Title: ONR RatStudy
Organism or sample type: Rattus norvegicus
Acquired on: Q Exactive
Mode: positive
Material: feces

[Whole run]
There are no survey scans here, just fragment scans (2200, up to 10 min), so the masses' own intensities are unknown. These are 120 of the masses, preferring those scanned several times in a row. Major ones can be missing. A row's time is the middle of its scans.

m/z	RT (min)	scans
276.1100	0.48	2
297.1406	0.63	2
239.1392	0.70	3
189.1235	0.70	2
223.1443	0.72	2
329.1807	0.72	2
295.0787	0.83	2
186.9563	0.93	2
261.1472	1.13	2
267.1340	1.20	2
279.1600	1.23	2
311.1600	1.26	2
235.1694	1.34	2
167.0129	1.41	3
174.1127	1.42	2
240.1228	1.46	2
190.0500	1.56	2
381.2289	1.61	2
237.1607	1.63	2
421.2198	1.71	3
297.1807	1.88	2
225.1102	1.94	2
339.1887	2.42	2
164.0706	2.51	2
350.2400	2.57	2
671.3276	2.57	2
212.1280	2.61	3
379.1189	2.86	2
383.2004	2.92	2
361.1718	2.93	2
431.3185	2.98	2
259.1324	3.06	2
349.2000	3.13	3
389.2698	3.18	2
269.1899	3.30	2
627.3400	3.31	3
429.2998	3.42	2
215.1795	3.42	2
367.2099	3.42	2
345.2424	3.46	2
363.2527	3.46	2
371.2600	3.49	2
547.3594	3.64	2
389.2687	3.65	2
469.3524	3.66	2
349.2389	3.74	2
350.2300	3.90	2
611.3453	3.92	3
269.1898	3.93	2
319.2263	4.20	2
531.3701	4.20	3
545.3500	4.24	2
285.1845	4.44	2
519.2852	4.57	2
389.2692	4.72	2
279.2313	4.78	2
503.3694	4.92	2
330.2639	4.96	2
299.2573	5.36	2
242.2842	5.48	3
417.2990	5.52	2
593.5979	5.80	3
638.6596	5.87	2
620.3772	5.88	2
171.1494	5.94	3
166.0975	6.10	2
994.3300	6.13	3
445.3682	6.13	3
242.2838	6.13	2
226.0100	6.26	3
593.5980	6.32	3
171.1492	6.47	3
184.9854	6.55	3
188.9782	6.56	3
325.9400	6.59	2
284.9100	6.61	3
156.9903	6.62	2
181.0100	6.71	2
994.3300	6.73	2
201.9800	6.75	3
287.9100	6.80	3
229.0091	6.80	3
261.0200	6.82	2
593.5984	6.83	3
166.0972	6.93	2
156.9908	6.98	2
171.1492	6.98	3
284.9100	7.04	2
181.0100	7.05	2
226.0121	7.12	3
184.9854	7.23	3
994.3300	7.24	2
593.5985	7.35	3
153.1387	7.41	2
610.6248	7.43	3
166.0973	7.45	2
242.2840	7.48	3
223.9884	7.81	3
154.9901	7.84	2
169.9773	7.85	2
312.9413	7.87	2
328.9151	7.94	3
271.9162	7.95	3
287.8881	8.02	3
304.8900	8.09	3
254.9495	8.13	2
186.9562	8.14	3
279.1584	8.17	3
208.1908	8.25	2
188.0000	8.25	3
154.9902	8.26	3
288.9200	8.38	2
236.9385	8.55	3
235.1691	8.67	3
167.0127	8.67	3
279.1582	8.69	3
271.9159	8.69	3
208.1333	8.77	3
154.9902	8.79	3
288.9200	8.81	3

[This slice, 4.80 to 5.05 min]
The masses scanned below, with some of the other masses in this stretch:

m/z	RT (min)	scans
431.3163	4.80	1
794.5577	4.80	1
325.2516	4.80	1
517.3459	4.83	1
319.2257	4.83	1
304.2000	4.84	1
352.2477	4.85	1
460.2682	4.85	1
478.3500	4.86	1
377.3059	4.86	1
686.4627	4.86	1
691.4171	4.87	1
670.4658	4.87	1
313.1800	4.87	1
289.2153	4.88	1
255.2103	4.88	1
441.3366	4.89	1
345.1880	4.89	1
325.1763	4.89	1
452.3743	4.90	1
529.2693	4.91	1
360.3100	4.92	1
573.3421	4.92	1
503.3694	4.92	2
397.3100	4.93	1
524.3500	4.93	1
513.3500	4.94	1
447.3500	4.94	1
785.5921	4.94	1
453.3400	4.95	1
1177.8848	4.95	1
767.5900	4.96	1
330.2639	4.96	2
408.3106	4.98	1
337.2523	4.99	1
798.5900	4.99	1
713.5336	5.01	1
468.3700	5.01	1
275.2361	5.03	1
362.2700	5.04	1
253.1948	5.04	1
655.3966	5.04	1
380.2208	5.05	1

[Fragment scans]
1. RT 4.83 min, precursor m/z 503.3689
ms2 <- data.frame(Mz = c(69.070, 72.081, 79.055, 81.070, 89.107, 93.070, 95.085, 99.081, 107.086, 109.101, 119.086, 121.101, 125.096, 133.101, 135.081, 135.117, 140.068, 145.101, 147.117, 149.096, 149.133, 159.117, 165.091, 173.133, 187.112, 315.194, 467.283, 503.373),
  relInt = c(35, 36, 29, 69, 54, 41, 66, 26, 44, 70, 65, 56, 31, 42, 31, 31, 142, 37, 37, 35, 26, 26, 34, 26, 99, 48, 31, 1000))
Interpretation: Best ion formula, uncertain: C31H51O5+. A better scan would help confirm this.
Peaks:
- m/z 69.070 C5H9+
- m/z 79.055 C6H7+
- m/z 81.070 C6H9+
- m/z 93.070 C7H9+
- m/z 95.085 C7H11+
- m/z 99.081 C6H11O+
- m/z 107.086 C8H11+
- m/z 109.101 C8H13+
- m/z 119.086 C9H11+
- m/z 121.101 C9H13+
- m/z 125.096 C8H13O+
- m/z 133.101 C10H13+
- m/z 135.081 C9H11O+
- m/z 135.117 C10H15+
- m/z 145.101 C11H13+
- m/z 147.117 C11H15+
- m/z 149.096 C10H13O+
- m/z 149.133 C11H17+
- m/z 159.117 C12H15+
- m/z 165.091 C10H13O2+
- m/z 173.133 C13H17+
- m/z 187.112 C13H15O+
- m/z 315.194 C20H27O3+
- m/z 503.373 precursor

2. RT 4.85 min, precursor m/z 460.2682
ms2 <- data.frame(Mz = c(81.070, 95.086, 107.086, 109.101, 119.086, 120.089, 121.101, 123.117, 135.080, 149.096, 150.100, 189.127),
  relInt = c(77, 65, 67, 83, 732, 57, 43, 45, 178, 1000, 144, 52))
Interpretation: Ion C26H38NO6+, likely [M+NH4]+ of C26H34O6; structure open.
Peaks:
- m/z 81.070 C6H9+
- m/z 95.086 C7H11+
- m/z 107.086 C8H11+
- m/z 109.101 C8H13+
- m/z 119.086 C9H11+
- m/z 121.101 C9H13+
- m/z 123.117 C9H15+
- m/z 135.080 C9H11O+
- m/z 149.096 C10H13O+
- m/z 189.127 C13H17O+

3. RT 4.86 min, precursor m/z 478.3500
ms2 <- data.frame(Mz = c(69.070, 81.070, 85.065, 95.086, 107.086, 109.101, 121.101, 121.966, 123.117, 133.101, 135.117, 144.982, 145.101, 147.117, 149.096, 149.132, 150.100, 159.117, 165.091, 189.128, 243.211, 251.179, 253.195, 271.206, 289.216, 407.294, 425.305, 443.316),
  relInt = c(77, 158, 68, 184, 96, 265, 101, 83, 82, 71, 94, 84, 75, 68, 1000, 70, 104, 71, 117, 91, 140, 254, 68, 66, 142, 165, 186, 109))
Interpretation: Best ion formula, uncertain: C28H48NO5+. Another ion of the same compound would help confirm this.
Peaks:
- m/z 69.070 C5H9+
- m/z 81.070 C6H9+
- m/z 85.065 C5H9O+
- m/z 95.086 C7H11+
- m/z 107.086 C8H11+
- m/z 109.101 C8H13+
- m/z 121.101 C9H13+
- m/z 123.117 C9H15+
- m/z 133.101 C10H13+
- m/z 135.117 C10H15+
- m/z 145.101 C11H13+
- m/z 147.117 C11H15+
- m/z 149.096 C10H13O+
- m/z 149.132 C11H17+
- m/z 159.117 C12H15+
- m/z 165.091 C10H13O2+
- m/z 189.128 C13H17O+
- m/z 243.211 C18H27+
- m/z 251.179 C19H23+
- m/z 253.195 C19H25+
- m/z 271.206 C19H27O+
- m/z 289.216 C19H29O2+
- m/z 407.294 C28H39O2+
- m/z 425.305 C28H41O3+ (2 H2O + NH3 lost)
- m/z 443.316 C28H43O4+ (H2O + NH3 lost)

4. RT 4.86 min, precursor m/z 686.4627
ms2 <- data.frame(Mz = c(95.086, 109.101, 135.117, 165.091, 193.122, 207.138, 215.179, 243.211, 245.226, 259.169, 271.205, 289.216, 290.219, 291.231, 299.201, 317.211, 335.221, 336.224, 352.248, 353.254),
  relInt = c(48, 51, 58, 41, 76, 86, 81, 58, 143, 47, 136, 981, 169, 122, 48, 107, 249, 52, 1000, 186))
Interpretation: Fragments with one fitting formula: 135.117 C10H15+, 109.101 C8H13+. Ranked ion formulas (unconfirmed): C40H64NO8+ 0.28.

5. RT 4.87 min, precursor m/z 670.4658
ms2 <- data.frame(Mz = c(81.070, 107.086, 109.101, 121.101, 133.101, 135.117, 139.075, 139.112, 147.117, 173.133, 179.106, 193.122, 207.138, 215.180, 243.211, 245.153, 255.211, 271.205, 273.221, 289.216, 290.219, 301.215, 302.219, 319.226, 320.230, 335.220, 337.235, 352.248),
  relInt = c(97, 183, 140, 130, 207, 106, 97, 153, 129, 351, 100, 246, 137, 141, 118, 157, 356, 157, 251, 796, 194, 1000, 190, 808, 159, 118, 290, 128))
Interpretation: Fragments with one fitting formula: 173.133 C13H17+, 147.117 C11H15+, 135.117 C10H15+, 133.101 C10H13+, 121.101 C9H13+, 109.101 C8H13+, 107.086 C8H11+, 81.070 C6H9+.

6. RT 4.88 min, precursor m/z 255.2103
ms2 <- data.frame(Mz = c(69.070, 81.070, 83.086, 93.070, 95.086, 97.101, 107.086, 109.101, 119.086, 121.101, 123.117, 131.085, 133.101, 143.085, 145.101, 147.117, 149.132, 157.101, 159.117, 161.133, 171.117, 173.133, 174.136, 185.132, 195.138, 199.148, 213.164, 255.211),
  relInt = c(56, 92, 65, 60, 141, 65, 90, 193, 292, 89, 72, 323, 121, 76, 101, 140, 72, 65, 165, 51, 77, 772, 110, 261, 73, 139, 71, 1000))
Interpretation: Best ion formula, uncertain: C19H27+.
Peaks:
- m/z 69.070 C5H9+
- m/z 81.070 C6H9+
- m/z 83.086 C6H11+
- m/z 93.070 C7H9+
- m/z 95.086 C7H11+
- m/z 97.101 C7H13+
- m/z 107.086 C8H11+
- m/z 109.101 C8H13+
- m/z 119.086 C9H11+
- m/z 121.101 C9H13+
- m/z 123.117 C9H15+
- m/z 131.085 C10H11+
- m/z 133.101 C10H13+
- m/z 143.085 C11H11+
- m/z 145.101 C11H13+
- m/z 147.117 C11H15+
- m/z 149.132 C11H17+
- m/z 157.101 C12H13+ (C7H14 lost)
- m/z 159.117 C12H15+ (C7H12 lost)
- m/z 161.133 C12H17+ (C7H10 lost)
- m/z 171.117 C13H15+ (C6H12 lost)
- m/z 173.133 C13H17+ (C6H10 lost)
- m/z 185.132 C14H17+ (C5H10 lost)
- m/z 199.148 C15H19+ (C4H8 lost)
- m/z 213.164 C16H21+ (C3H6 lost)
- m/z 255.211 precursor

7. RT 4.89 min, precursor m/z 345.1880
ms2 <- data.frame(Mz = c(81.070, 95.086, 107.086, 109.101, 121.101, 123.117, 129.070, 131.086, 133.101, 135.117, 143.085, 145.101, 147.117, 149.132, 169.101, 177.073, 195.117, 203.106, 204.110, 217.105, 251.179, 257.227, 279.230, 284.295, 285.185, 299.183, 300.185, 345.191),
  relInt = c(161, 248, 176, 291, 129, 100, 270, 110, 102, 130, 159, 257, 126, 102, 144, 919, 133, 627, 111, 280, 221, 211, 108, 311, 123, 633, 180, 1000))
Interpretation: Ion C21H29O2S+, likely [M+H]+ of C21H28O2S; structure open.
Peaks:
- m/z 81.070 C6H9+
- m/z 95.086 C7H11+
- m/z 107.086 C8H11+
- m/z 109.101 C8H13+
- m/z 121.101 C9H13+
- m/z 123.117 C9H15+
- m/z 129.070 C10H9+
- m/z 131.086 C10H11+
- m/z 133.101 C10H13+
- m/z 135.117 C10H15+
- m/z 143.085 C11H11+
- m/z 145.101 C11H13+
- m/z 147.117 C11H15+
- m/z 149.132 C11H17+
- m/z 169.101 C13H13+
- m/z 177.073 C11H13S+
- m/z 195.117 C15H15+
- m/z 203.106 C13H15O2+
- m/z 217.105 C14H17S+
- m/z 251.179 C19H23+ (C2H6O2S lost)
- m/z 257.227 C19H29+ (C2O2S lost)
- m/z 285.185 C19H25O2+ (C2H4S lost)
- m/z 299.183 C20H27S+ (CH2O2 lost)
- m/z 345.191 precursor

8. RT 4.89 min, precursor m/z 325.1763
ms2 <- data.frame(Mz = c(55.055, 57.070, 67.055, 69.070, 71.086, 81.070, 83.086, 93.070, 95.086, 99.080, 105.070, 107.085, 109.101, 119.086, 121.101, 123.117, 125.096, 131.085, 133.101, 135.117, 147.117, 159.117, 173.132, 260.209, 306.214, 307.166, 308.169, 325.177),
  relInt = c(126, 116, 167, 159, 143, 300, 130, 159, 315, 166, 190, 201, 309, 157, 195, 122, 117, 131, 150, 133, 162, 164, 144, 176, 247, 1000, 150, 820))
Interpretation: Best ion formula, uncertain: C19H26NaO3+. Another ion of the same compound would help confirm this.
Peaks:
- m/z 55.055 C4H7+
- m/z 57.070 C4H9+
- m/z 67.055 C5H7+
- m/z 69.070 C5H9+
- m/z 71.086 C5H11+
- m/z 81.070 C6H9+
- m/z 83.086 C6H11+
- m/z 93.070 C7H9+
- m/z 95.086 C7H11+
- m/z 99.080 C6H11O+
- m/z 105.070 C8H9+
- m/z 107.085 C8H11+
- m/z 109.101 C8H13+
- m/z 119.086 C9H11+
- m/z 121.101 C9H13+
- m/z 123.117 C9H15+
- m/z 125.096 C8H13O+
- m/z 131.085 C10H11+
- m/z 133.101 C10H13+
- m/z 135.117 C10H15+
- m/z 147.117 C11H15+
- m/z 159.117 C12H15+
- m/z 173.132 C13H17+
- m/z 307.166 C19H24NaO2+ (H2O lost)
- m/z 325.177 precursor

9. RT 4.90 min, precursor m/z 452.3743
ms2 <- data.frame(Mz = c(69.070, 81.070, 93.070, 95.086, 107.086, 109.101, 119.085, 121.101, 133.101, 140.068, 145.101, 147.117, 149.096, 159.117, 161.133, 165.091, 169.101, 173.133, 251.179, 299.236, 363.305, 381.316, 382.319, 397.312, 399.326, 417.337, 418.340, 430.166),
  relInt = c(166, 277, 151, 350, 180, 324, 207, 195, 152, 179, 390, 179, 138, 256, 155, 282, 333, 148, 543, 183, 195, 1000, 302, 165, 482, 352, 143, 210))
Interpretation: Ion C27H50NO4+, likely [M+NH4]+ of C27H46O4; structure open. Class: Steroids and steroid derivatives.
Possible structures for C27H46O4 [M+NH4]+ (probability):
- CC(CO)CCCC(C)C1CCC2C3C(O)C=C4CC(O)CCC4(C)C3CC(O)C12C 8%
- 5-Cholestene-3beta,7alpha,12alpha,25-tetrol, CC(CCCC(C)(C)O)C1CCC2C3C(O)C=C4CC(O)CCC4(C)C3CC(O)C12C 5%
- other 87%
Peaks:
- m/z 69.070 C5H9+
- m/z 81.070 C6H9+
- m/z 93.070 C7H9+
- m/z 95.086 C7H11+
- m/z 107.086 C8H11+
- m/z 109.101 C8H13+
- m/z 119.085 C9H11+
- m/z 121.101 C9H13+
- m/z 133.101 C10H13+
- m/z 145.101 C11H13+
- m/z 147.117 C11H15+
- m/z 149.096 C10H13O+
- m/z 159.117 C12H15+
- m/z 161.133 C12H17+
- m/z 165.091 C10H13O2+
- m/z 169.101 C13H13+
- m/z 173.133 C13H17+
- m/z 363.305 C27H39+
- m/z 381.316 C27H41O+
- m/z 399.326 C27H43O2+ (2 H2O + NH3 lost)
- m/z 417.337 C27H45O3+ (H2O + NH3 lost)

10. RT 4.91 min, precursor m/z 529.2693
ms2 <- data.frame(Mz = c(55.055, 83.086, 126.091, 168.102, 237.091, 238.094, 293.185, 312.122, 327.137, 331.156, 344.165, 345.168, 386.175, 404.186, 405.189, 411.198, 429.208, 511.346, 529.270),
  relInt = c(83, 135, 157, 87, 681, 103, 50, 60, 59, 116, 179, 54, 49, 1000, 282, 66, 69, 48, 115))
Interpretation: Fragments with one fitting formula: 83.086 C6H11+, 55.055 C4H7+.

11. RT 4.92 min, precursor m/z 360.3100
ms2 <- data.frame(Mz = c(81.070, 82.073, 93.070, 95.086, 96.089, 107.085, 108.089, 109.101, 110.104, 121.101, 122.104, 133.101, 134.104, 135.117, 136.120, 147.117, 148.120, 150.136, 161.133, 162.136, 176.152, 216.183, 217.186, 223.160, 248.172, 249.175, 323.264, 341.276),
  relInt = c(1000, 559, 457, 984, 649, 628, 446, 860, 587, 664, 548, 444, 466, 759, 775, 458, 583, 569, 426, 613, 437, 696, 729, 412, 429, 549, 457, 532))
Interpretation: Ion formula C20H42NO4+; adduct and structure open. A better scan would help confirm this.

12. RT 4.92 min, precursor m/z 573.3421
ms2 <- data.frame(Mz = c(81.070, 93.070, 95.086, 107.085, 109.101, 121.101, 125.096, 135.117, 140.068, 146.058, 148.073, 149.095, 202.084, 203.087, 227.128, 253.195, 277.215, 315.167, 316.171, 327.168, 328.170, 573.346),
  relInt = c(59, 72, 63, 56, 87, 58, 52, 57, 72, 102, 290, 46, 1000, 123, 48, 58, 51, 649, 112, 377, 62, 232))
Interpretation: Fragments with one fitting formula: 135.117 C10H15+, 109.101 C8H13+, 107.085 C8H11+, 95.086 C7H11+, 93.070 C7H9+, 81.070 C6H9+.

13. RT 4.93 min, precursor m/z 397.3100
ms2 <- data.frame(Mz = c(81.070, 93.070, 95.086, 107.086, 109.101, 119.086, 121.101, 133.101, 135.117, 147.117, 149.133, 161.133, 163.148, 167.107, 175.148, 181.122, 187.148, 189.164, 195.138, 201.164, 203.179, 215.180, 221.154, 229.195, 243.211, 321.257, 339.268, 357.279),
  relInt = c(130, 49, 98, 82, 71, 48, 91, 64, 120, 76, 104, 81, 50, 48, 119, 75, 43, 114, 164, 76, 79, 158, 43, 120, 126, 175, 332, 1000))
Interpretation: Ion C27H41O2+, likely [M+H-2H2O]+ of C27H44O4; structure open. Class: Steroids and steroid derivatives.
Possible structures for C27H44O4 [M+H-2H2O]+ (probability):
- C=CCOC(=O)CCC(C)C1CCC2C3CCC4CC(O)CCC4(C)C3CC(O)C12C 35%
- C=CCC1C(O)C2C3CCC(C(C)CCC(=O)O)C3(C)CCC2C2(C)CCC(O)CC12 5%
- Isolithocholic acid, acetate-methyl ester, COC(=O)CCC(C)C1CCC2C3CCC4CC(OC(C)=O)CCC4(C)C3CCC12C 4%
- CC(=O)OC1CC2CC(C)CCC2(C)C2CCC3(C)C(C(C)CCC(=O)O)CCC3C12 4%
- other 52%
Peaks:
- m/z 81.070 C6H9+
- m/z 93.070 C7H9+
- m/z 95.086 C7H11+
- m/z 107.086 C8H11+
- m/z 109.101 C8H13+
- m/z 119.086 C9H11+
- m/z 121.101 C9H13+
- m/z 133.101 C10H13+
- m/z 135.117 C10H15+
- m/z 147.117 C11H15+
- m/z 149.133 C11H17+
- m/z 161.133 C12H17+
- m/z 163.148 C12H19+
- m/z 167.107 C10H15O2+
- m/z 175.148 C13H19+
- m/z 181.122 C11H17O2+
- m/z 187.148 C14H19+
- m/z 189.164 C14H21+
- m/z 195.138 C12H19O2+
- m/z 201.164 C15H21+
- m/z 203.179 C15H23+
- m/z 215.180 C16H23+
- m/z 221.154 C14H21O2+
- m/z 229.195 C17H25+
- m/z 243.211 C18H27+
- m/z 321.257 C24H33+ (C3H8O2 lost)
- m/z 339.268 C24H35O+ (C3H6O lost)
- m/z 357.279 C24H37O2+ (C3H4 lost)

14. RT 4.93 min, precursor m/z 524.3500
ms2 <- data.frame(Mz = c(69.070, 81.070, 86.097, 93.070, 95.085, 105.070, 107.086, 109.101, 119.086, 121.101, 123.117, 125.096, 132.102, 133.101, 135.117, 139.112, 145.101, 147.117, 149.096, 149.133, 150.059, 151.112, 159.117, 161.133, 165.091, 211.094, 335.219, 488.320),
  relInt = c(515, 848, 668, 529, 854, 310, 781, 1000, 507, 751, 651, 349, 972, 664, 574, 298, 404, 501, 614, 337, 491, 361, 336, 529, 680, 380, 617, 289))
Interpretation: Fragments with one fitting formula: 161.133 C12H17+, 159.117 C12H15+, 149.133 C11H17+, 147.117 C11H15+, 145.101 C11H13+, 135.117 C10H15+, 133.101 C10H13+, 123.117 C9H15+, 121.101 C9H13+, 119.086 C9H11+, 109.101 C8H13+, 107.086 C8H11+, 105.070 C8H9+, 95.085 C7H11+, 93.070 C7H9+, 86.097 C5H12N+, 81.070 C6H9+, 69.070 C5H9+. Ranked ion formulas (unconfirmed): C29H51NO5P+ 0.16.

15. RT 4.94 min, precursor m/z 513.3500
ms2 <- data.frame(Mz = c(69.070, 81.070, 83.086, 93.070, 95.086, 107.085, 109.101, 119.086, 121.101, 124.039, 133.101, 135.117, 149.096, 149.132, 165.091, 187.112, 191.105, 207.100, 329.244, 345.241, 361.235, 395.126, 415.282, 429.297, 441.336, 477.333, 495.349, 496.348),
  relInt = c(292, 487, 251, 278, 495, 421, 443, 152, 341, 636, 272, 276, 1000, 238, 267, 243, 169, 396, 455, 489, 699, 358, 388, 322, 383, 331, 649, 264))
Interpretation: Fragments with one fitting formula: 135.117 C10H15+, 133.101 C10H13+, 121.101 C9H13+, 119.086 C9H11+, 109.101 C8H13+, 107.085 C8H11+, 95.086 C7H11+, 93.070 C7H9+, 83.086 C6H11+, 81.070 C6H9+, 69.070 C5H9+.

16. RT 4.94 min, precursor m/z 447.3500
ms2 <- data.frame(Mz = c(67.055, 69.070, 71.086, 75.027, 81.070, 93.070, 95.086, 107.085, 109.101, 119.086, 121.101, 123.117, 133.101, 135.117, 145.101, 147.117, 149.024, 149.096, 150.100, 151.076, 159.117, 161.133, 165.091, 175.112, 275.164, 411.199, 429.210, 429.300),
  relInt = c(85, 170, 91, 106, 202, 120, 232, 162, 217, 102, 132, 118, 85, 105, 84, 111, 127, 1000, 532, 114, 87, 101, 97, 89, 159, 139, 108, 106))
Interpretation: Best ion formula, uncertain: C28H47O4+. A better scan would help confirm this.
Peaks:
- m/z 67.055 C5H7+
- m/z 69.070 C5H9+
- m/z 71.086 C5H11+
- m/z 81.070 C6H9+
- m/z 93.070 C7H9+
- m/z 95.086 C7H11+
- m/z 107.085 C8H11+
- m/z 109.101 C8H13+
- m/z 119.086 C9H11+
- m/z 121.101 C9H13+
- m/z 123.117 C9H15+
- m/z 133.101 C10H13+
- m/z 135.117 C10H15+
- m/z 145.101 C11H13+
- m/z 147.117 C11H15+
- m/z 149.024 C8H5O3+
- m/z 149.096 C10H13O+
- m/z 151.076 C9H11O2+
- m/z 159.117 C12H15+
- m/z 161.133 C12H17+
- m/z 165.091 C10H13O2+
- m/z 175.112 C12H15O+
- m/z 275.164 C17H23O3+

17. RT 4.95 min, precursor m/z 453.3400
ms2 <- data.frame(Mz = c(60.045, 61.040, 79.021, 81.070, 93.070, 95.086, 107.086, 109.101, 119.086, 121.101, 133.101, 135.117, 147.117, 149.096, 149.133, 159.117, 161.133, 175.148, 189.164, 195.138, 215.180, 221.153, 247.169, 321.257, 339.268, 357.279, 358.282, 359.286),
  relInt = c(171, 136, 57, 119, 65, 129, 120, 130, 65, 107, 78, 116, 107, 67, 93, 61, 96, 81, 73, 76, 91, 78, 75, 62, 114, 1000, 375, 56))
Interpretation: Best ion formula, uncertain: C30H45O3+. This spectrum alone may not be enough to confirm it.
Peaks:
- m/z 81.070 C6H9+
- m/z 93.070 C7H9+
- m/z 95.086 C7H11+
- m/z 107.086 C8H11+
- m/z 109.101 C8H13+
- m/z 119.086 C9H11+
- m/z 121.101 C9H13+
- m/z 133.101 C10H13+
- m/z 135.117 C10H15+
- m/z 147.117 C11H15+
- m/z 149.096 C10H13O+
- m/z 149.133 C11H17+
- m/z 159.117 C12H15+
- m/z 161.133 C12H17+
- m/z 175.148 C13H19+
- m/z 189.164 C14H21+
- m/z 195.138 C12H19O2+
- m/z 215.180 C16H23+
- m/z 221.153 C14H21O2+
- m/z 247.169 C16H23O2+
- m/z 321.257 C24H33+
- m/z 339.268 C24H35O+
- m/z 357.279 C24H37O2+ (C6H8O lost)

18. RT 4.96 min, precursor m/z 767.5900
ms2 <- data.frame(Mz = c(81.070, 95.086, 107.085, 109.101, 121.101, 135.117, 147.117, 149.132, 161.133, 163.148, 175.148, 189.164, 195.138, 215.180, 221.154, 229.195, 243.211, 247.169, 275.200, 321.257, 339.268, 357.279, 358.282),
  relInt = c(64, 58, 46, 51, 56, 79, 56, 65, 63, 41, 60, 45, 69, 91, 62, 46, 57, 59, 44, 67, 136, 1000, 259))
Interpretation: Tentatively CC(CCC(=O)OC1CCC2(C)C(CCC3C2CC(O)C2(C)C(C(C)CCC(=O)O)CCC32)C1)C1CCC2C3CCC4CC(O)CCC4(C)C3CC(O)C12C or a related isomer (C48H78O7, [M+H]+). Class: Steroids and steroid derivatives.
Peaks:
- m/z 81.070 C6H9+
- m/z 95.086 C7H11+
- m/z 107.085 C8H11+
- m/z 109.101 C8H13+
- m/z 121.101 C9H13+
- m/z 135.117 C10H15+
- m/z 147.117 C11H15+
- m/z 149.132 C11H17+
- m/z 161.133 C12H17+
- m/z 163.148 C12H19+
- m/z 175.148 C13H19+
- m/z 189.164 C14H21+
- m/z 195.138 C12H19O2+
- m/z 215.180 C16H23+
- m/z 221.154 C14H21O2+
- m/z 229.195 C17H25+
- m/z 243.211 C18H27+
- m/z 247.169 C16H23O2+
- m/z 275.200 C18H27O2+
- m/z 321.257 C24H33+
- m/z 339.268 C24H35O+
- m/z 357.279 C24H37O2+

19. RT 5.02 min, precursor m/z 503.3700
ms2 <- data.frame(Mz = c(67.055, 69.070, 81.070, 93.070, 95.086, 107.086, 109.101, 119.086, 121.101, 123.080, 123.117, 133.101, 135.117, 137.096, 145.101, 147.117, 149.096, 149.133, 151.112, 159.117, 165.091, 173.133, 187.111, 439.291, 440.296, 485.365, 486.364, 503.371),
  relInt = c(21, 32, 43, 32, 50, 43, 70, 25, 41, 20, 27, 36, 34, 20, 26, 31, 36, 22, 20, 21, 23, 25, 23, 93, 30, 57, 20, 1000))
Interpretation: Ion C31H51O5+, likely [M+H]+ of C31H50O5; structure open. A better scan would help confirm this.
Peaks:
- m/z 67.055 C5H7+
- m/z 69.070 C5H9+
- m/z 81.070 C6H9+
- m/z 93.070 C7H9+
- m/z 95.086 C7H11+
- m/z 107.086 C8H11+
- m/z 109.101 C8H13+
- m/z 119.086 C9H11+
- m/z 121.101 C9H13+
- m/z 123.080 C8H11O+
- m/z 123.117 C9H15+
- m/z 133.101 C10H13+
- m/z 135.117 C10H15+
- m/z 137.096 C9H13O+
- m/z 145.101 C11H13+
- m/z 147.117 C11H15+
- m/z 149.096 C10H13O+
- m/z 149.133 C11H17+
- m/z 151.112 C10H15O+
- m/z 159.117 C12H15+
- m/z 165.091 C10H13O2+
- m/z 173.133 C13H17+
- m/z 187.111 C13H15O+
- m/z 485.365 C31H49O4+ (H2O lost)
- m/z 503.371 precursor

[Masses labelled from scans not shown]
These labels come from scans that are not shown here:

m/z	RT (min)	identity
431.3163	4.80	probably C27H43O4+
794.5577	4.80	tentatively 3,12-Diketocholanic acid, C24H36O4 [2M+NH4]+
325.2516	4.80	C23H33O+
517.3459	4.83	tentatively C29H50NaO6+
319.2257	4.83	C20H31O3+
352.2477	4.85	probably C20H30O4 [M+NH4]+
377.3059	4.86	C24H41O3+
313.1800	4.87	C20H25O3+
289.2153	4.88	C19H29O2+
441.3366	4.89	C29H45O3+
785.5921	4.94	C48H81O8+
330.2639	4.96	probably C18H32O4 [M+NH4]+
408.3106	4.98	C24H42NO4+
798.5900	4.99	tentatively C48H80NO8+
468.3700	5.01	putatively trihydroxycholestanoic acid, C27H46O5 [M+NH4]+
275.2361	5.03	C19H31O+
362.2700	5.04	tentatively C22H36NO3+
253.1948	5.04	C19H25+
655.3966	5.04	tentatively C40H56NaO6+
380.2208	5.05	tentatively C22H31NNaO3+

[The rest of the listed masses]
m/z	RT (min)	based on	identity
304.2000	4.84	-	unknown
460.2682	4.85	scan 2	probably C26H34O6 [M+NH4]+
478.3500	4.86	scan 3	tentatively C28H48NO5+
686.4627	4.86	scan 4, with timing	probably [2M+NH4]+ of the molecule that gives 352.2477 (C20H30O4)
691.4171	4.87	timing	probably [2M+Na]+ of the molecule that gives 352.2477 (C20H30O4)
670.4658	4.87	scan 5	unknown
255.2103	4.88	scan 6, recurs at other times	tentatively C19H27+ (perhaps background, or a peak's tail)
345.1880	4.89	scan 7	probably C21H28O2S [M+H]+
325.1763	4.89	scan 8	tentatively C19H26NaO3+
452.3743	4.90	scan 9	probably C27H46O4 [M+NH4]+
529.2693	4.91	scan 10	unknown
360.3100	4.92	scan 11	probably C20H42NO4+
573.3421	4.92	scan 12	unknown
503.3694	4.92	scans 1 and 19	probably C31H50O5 [M+H]+
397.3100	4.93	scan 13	probably C27H44O4 [M+H-2H2O]+
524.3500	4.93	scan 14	unknown
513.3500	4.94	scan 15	unknown
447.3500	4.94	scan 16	tentatively C28H47O4+
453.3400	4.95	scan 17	tentatively C30H45O3+
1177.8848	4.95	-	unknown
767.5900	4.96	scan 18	tentatively CC(CCC(=O)OC1CCC2(C)C(CCC3C2CC(O)C2(C)C(C(C)CCC(=O)O)CCC32)C1)C1CCC2C3CCC4CC(O)CCC4(C)C3CC(O)C12C or an isomer, C48H78O7 [M+H]+
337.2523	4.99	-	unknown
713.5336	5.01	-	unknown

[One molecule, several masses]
- At 4.85 min, 3 masses probably come from one molecule, C20H30O4: 352.2477 [M+NH4]+, 691.4171 [2M+Na]+ and 686.4627 [2M+NH4]+.